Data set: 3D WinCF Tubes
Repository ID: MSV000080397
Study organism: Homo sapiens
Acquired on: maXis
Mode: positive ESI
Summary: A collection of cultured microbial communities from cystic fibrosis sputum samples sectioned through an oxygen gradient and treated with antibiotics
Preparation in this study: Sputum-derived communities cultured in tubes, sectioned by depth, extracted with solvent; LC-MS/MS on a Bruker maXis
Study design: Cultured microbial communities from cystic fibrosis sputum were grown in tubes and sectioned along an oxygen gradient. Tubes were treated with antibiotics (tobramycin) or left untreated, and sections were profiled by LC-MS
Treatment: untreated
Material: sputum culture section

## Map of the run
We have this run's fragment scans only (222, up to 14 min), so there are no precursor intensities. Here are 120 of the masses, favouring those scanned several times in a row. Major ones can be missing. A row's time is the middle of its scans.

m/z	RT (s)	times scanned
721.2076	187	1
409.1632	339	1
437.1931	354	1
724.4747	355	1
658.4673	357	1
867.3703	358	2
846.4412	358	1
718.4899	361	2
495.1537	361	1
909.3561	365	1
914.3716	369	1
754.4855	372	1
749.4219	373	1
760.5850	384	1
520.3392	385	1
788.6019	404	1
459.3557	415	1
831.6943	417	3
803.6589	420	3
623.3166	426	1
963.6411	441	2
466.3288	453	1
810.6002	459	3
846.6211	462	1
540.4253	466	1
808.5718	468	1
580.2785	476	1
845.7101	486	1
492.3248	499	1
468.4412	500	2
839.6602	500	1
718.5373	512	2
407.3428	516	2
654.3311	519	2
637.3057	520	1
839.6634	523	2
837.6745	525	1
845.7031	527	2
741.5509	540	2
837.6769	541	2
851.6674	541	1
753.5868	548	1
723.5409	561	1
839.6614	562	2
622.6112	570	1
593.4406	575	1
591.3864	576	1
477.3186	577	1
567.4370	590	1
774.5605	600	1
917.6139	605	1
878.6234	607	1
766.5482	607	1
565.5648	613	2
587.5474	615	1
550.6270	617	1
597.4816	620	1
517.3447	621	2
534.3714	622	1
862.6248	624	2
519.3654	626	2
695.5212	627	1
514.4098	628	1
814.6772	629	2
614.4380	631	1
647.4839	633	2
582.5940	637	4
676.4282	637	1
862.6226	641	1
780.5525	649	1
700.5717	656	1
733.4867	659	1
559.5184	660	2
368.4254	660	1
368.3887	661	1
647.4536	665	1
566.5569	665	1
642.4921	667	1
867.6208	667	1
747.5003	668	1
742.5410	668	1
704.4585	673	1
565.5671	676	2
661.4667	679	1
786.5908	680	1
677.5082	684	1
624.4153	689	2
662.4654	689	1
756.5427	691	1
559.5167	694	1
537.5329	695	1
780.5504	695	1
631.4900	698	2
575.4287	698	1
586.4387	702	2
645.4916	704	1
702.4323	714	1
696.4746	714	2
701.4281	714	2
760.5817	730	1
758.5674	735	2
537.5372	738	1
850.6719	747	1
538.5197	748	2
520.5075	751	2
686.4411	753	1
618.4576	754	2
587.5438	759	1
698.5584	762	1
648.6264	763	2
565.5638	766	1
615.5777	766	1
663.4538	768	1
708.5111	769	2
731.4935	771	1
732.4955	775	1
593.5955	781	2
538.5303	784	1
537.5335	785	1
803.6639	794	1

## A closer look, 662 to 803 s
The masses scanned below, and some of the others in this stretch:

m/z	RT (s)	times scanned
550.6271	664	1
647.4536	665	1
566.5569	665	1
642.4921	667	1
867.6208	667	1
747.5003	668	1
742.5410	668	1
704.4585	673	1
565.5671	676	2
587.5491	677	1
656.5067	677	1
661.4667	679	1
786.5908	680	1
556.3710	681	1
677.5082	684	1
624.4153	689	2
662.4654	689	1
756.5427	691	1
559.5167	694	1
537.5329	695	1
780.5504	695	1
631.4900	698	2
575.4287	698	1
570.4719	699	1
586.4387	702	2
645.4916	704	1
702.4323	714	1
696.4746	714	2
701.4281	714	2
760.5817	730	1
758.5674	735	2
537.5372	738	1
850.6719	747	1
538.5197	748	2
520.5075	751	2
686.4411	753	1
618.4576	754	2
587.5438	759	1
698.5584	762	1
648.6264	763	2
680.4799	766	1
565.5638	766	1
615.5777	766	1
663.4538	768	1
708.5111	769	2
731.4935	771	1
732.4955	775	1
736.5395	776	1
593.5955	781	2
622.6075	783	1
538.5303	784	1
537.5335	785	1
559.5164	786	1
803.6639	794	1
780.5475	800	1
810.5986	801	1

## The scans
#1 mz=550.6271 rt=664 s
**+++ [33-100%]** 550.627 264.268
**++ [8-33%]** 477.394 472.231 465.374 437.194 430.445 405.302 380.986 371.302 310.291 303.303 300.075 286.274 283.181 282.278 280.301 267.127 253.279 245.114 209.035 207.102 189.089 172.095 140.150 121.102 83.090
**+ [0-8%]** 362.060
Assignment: Ion formula probably C38H80N+.

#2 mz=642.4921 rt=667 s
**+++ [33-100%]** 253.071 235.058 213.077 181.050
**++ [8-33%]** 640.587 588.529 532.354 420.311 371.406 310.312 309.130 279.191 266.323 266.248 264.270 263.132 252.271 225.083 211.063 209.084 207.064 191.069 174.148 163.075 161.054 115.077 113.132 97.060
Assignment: Ion formula probably C36H68NO8+. This scan alone may not settle the call. Confidence 0.77.
Annotated peaks: 309.130 C16H21O6+; 266.248 C17H32NO+; 253.071 C12H13O6+; 235.058 C12H11O5+; 213.077 C10H13O5+; 207.064 C11H11O4+; 191.069 C11H11O3+; 181.050 C9H9O4+; 174.148 C9H20NO2+; 163.075 C10H11O2+; 113.132 C8H17+

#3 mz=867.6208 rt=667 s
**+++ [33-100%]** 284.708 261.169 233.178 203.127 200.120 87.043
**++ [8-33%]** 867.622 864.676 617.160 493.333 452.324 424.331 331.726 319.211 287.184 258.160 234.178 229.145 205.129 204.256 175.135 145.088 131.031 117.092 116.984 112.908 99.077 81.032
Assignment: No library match. No formula scored well. By mass alone: 117.092 C6H13O2+, 87.043 C4H7O2+.

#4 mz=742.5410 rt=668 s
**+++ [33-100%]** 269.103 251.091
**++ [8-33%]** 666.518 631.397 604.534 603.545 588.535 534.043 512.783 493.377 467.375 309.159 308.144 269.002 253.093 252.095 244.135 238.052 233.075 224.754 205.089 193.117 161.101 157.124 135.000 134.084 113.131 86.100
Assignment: Ion formula probably C41H77NO8P+.
Annotated peaks: 666.518 C39H73NO5P+; 588.535 C38H70NO3+; 493.377 C30H54O3P+; 467.375 C28H51O5+; 309.159 C17H26O3P+; 251.091 C13H15O5+; 113.131 C8H17+

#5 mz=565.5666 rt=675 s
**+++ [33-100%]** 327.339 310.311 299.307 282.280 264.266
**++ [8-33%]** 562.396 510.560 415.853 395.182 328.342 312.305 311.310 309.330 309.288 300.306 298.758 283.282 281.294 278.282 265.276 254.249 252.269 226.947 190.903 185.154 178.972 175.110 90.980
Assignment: Ion formula probably C36H73N2O2+. Confidence 0.58.
Annotated peaks: 510.560 C34H72NO+; 310.311 C20H40NO+; 309.288 C19H37N2O+; 299.307 C18H39N2O+; 282.280 C18H36NO+; 281.294 C18H37N2+; 278.282 C19H36N+; 264.266 C18H34N+; 254.249 C16H32NO+; 252.269 C17H34N+; 185.154 C11H21O2+; 175.110 C12H15O+
Candidates for C36H72N2O2 [M+H]+, with the chance of each: N-[2-(hexadecanoylamino)ethyl]octadecanamide, CCCCCCCCCCCCCCCCCC(=O)NCCNC(=O)CCCCCCCCCCCCCCC (38%); N-[4-(hexadecanoylamino)butyl]hexadecanamide, CCCCCCCCCCCCCCCC(=O)NCCCCNC(=O)CCCCCCCCCCCCCCC (5%); none of these (57%)

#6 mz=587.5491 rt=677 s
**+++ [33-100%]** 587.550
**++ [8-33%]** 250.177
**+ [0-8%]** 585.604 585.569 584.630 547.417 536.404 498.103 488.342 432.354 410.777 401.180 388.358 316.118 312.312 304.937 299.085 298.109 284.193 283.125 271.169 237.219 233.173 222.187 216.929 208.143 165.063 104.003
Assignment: The ion is C36H72N2NaO2+. This ion alone may not settle the call.

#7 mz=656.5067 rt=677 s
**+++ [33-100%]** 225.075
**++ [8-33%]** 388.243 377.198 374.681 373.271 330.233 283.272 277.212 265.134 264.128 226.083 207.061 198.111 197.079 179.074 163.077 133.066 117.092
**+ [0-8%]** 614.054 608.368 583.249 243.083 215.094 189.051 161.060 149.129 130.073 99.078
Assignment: Ion formula probably C37H70NO8+. This scan alone may not settle the call. Confidence 0.72.
Annotated peaks: 225.075 C11H13O5+; 198.111 C10H16NO3+; 197.079 C10H13O4+; 161.060 C10H9O2+

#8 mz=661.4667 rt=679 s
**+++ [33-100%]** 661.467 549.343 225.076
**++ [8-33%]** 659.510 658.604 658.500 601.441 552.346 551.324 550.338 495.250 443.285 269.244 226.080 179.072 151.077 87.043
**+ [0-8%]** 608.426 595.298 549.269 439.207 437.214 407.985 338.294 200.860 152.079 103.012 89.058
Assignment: Ion formula probably C37H66NaO8+. This ion alone may not settle the call.

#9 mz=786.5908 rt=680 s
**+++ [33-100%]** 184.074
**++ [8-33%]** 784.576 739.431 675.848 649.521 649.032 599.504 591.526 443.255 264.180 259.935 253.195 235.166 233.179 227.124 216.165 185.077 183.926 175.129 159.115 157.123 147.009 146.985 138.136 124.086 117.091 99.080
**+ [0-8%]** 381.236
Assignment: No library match. No formula scored well. By mass alone: 157.123 C9H17O2+.

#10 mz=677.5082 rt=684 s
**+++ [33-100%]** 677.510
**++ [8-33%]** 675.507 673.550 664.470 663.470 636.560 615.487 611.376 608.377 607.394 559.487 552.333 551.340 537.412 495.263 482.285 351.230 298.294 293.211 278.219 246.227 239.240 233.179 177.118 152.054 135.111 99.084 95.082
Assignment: Ion formula probably C37H70N2NaO7+. This ion alone may not settle the call.

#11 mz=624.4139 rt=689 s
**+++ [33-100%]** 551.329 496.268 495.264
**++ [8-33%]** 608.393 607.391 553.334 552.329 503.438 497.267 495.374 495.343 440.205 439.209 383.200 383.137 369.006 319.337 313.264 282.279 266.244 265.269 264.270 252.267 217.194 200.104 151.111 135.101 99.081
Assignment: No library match. No formula scored well. Precursor loses C5H7NO3 to 495.374. By mass alone: 135.101 C6H15O3+, 99.081 C6H11O+.

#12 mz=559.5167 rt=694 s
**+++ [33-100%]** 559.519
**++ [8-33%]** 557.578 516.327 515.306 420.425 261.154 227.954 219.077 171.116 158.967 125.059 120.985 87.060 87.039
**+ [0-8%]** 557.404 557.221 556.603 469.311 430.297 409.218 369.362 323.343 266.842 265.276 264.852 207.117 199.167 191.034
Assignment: Ion formula probably C34H68N2NaO2+. This ion alone may not settle the call.

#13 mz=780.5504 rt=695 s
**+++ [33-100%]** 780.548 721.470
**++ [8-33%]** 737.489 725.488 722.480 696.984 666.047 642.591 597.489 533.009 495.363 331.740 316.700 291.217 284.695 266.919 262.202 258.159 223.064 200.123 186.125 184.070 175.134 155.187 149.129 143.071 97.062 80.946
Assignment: Ion formula probably C42H80NNaO8P+. Confidence 0.52.
Annotated peaks: 780.548 C42H80NNaO8P+ precursor; 721.470 C39H71NaO8P+; 597.489 C39H65O4+; 291.217 C15H31O5+; 262.202 C13H28NO4+; 200.123 C8H19NNaO3+; 186.125 C11H17NNa+; 97.062 C4H10NaO+

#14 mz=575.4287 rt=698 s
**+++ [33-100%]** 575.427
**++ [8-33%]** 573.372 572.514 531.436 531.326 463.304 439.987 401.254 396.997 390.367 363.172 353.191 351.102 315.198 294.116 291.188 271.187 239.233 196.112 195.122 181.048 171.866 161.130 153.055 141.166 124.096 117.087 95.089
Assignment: Ion formula probably C33H60NaO6+. This scan alone may not settle the call.

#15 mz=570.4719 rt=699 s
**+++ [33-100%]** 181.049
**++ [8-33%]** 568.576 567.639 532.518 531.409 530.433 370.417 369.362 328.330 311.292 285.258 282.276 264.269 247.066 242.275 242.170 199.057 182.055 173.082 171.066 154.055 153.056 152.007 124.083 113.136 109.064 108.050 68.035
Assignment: Ion formula probably C33H64NO6+. Confidence 0.69.
Annotated peaks: 311.292 C20H39O2+; 285.258 C21H33+; 264.269 C18H34N+; 181.049 C9H9O4+; 109.064 C7H9O+

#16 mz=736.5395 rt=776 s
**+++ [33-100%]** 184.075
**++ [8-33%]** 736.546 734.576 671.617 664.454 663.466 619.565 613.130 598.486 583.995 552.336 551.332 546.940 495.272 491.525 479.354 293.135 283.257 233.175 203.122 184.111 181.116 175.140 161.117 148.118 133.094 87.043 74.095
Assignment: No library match. No formula scored well. By mass alone: 87.043 C4H7O2+, 74.095 C4H12N+.

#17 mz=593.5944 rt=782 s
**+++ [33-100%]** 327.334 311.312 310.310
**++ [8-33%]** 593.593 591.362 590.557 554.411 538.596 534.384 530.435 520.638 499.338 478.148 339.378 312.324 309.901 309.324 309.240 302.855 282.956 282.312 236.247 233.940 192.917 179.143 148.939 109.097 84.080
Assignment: Ion formula probably C38H77N2O2+. Confidence 0.58.
Annotated peaks: 593.593 C38H77N2O2+ precursor; 327.334 C20H43N2O+; 312.324 C20H42NO+; 310.310 C20H40NO+; 309.324 C20H41N2+; 282.312 C19H40N+; 179.143 C12H19O+; 84.080 C5H10N+
Candidates for C38H76N2O2 [M+H]+, with the chance of each: CCCCCCCCCCCCCCCCCC(=O)NCCNC(=O)CCCCCCCCCCCCCCCCC (38%); none of these (62%)

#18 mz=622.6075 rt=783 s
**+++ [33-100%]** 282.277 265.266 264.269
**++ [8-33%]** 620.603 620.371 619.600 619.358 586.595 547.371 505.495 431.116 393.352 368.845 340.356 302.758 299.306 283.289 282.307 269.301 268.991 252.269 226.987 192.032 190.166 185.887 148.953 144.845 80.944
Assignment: Tentatively the lipid Cer 40:1;O2 (C40H79NO3, [M+H]+). Much of the strong signal is not assigned to this ion.

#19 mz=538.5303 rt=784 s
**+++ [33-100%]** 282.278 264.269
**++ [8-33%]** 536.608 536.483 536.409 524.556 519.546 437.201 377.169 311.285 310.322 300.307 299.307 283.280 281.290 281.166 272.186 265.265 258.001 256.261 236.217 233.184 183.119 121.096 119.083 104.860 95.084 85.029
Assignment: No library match. No formula scored well. By mass alone: 121.096 C4H13N2O2+, 85.029 C4H5O2+.

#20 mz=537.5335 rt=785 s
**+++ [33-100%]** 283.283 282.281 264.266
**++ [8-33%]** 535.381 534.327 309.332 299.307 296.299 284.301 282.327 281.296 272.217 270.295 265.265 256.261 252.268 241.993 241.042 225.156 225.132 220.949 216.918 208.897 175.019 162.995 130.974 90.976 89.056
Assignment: Ion formula probably C34H69N2O2+. This scan alone may not settle the call. Much of the strong signal is not assigned to this ion.

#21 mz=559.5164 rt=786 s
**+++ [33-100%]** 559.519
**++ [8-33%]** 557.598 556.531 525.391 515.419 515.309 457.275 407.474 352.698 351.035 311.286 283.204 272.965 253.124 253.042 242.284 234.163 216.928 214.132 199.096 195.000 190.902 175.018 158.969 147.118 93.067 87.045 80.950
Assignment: Ion formula probably C34H68N2NaO2+. This ion alone may not settle the call.

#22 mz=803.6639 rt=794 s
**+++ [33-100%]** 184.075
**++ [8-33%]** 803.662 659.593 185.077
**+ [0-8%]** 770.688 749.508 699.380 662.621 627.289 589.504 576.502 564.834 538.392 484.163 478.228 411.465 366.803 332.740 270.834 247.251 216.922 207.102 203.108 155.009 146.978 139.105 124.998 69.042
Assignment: Ion formula probably C45H92N2O7P+. Confidence 0.75.
Annotated peaks: 803.662 C45H92N2O7P+ precursor; 662.621 C39H85NO4P+; 411.465 C27H59N2+

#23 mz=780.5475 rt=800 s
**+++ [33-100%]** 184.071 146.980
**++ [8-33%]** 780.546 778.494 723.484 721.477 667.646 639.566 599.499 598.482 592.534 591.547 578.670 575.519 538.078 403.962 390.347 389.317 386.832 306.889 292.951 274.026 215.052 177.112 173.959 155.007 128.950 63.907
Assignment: Probably PC 36:5, C44H78NO8P, as [M+H]+. This scan alone may not settle the call. Confidence 0.72.
Annotated peaks: 780.546 C44H79NO8P+ precursor; 721.477 C41H70O8P+; 599.499 C39H67O4+; 173.959 C4HNO5P+

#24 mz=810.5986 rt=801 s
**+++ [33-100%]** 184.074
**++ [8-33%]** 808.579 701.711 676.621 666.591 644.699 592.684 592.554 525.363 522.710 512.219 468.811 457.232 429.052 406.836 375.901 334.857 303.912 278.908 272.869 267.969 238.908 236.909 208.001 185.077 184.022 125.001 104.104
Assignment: C46H85NO8P+; most likely C46H84NO8P as [M+H]+. No structure assigned. Confidence 0.85. Likely class: Glycerophospholipids.
Annotated peaks: 676.621 C43H82NO4+; 666.591 C41H81NO3P+; 457.232 C23H38O7P+; 184.022 C7H6NO5+; 125.001 C2H6O4P+

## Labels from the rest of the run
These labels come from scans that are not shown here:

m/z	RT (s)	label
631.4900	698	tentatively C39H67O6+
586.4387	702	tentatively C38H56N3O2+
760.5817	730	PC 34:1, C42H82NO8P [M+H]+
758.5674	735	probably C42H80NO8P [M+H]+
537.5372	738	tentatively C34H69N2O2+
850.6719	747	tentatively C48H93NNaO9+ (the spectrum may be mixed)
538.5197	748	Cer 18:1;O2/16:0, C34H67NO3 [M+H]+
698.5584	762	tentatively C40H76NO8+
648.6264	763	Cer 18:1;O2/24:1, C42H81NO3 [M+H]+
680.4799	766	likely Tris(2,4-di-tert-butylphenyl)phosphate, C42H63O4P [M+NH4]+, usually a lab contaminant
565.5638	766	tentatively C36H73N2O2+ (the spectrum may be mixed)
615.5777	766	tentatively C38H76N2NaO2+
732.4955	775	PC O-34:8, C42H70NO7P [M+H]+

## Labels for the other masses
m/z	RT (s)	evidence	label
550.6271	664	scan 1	tentatively C38H80N+
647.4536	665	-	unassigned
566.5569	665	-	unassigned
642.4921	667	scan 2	tentatively C36H68NO8+
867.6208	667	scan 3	unassigned
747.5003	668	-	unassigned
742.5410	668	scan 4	tentatively C41H77NO8P+
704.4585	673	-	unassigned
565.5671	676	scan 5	tentatively C36H73N2O2+
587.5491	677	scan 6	probably C36H72N2NaO2+
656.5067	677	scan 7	tentatively C37H70NO8+
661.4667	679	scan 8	tentatively C37H66NaO8+
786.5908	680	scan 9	unassigned
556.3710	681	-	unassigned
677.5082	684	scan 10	tentatively C37H70N2NaO7+
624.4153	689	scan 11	unassigned
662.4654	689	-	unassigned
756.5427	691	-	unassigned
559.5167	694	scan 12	tentatively C34H68N2NaO2+
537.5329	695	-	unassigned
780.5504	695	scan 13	tentatively C42H80NNaO8P+
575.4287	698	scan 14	tentatively C33H60NaO6+
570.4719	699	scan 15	tentatively C33H64NO6+
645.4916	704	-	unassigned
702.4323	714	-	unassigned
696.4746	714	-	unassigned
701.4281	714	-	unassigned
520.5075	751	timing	probably [M+H-H2O]+ of the molecule that gives 538.5197 (Cer 18:1;O2/16:0)
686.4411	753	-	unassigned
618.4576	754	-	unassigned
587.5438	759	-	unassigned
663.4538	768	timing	probably [M+H]+ of the molecule that gives 680.4799 (likely Tris(2,4-di-tert-butylphenyl)phosphate), usually a lab contaminant
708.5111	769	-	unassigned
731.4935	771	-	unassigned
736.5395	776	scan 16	unassigned
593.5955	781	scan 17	tentatively C38H77N2O2+
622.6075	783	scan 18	tentatively Cer 40:1;O2, C40H79NO3 [M+H]+ (the spectrum may be mixed)
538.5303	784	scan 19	unassigned
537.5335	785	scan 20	tentatively C34H69N2O2+ (the spectrum may be mixed)
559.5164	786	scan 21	tentatively C34H68N2NaO2+
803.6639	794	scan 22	tentatively C45H92N2O7P+
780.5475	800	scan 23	likely PC 36:5, C44H78NO8P [M+H]+
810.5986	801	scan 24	probably C46H84NO8P [M+H]+

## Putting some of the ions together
- At 748 s, 2 masses probably come from one molecule, Cer 18:1;O2/16:0 (C34H67NO3): 538.5197 [M+H]+ and 520.5075 [M+H-H2O]+.
- At 766 s, 2 masses probably come from one molecule, likely Tris(2,4-di-tert-butylphenyl)phosphate (C42H63O4P), usually a lab contaminant: 680.4799 [M+NH4]+ and 663.4538 [M+H]+.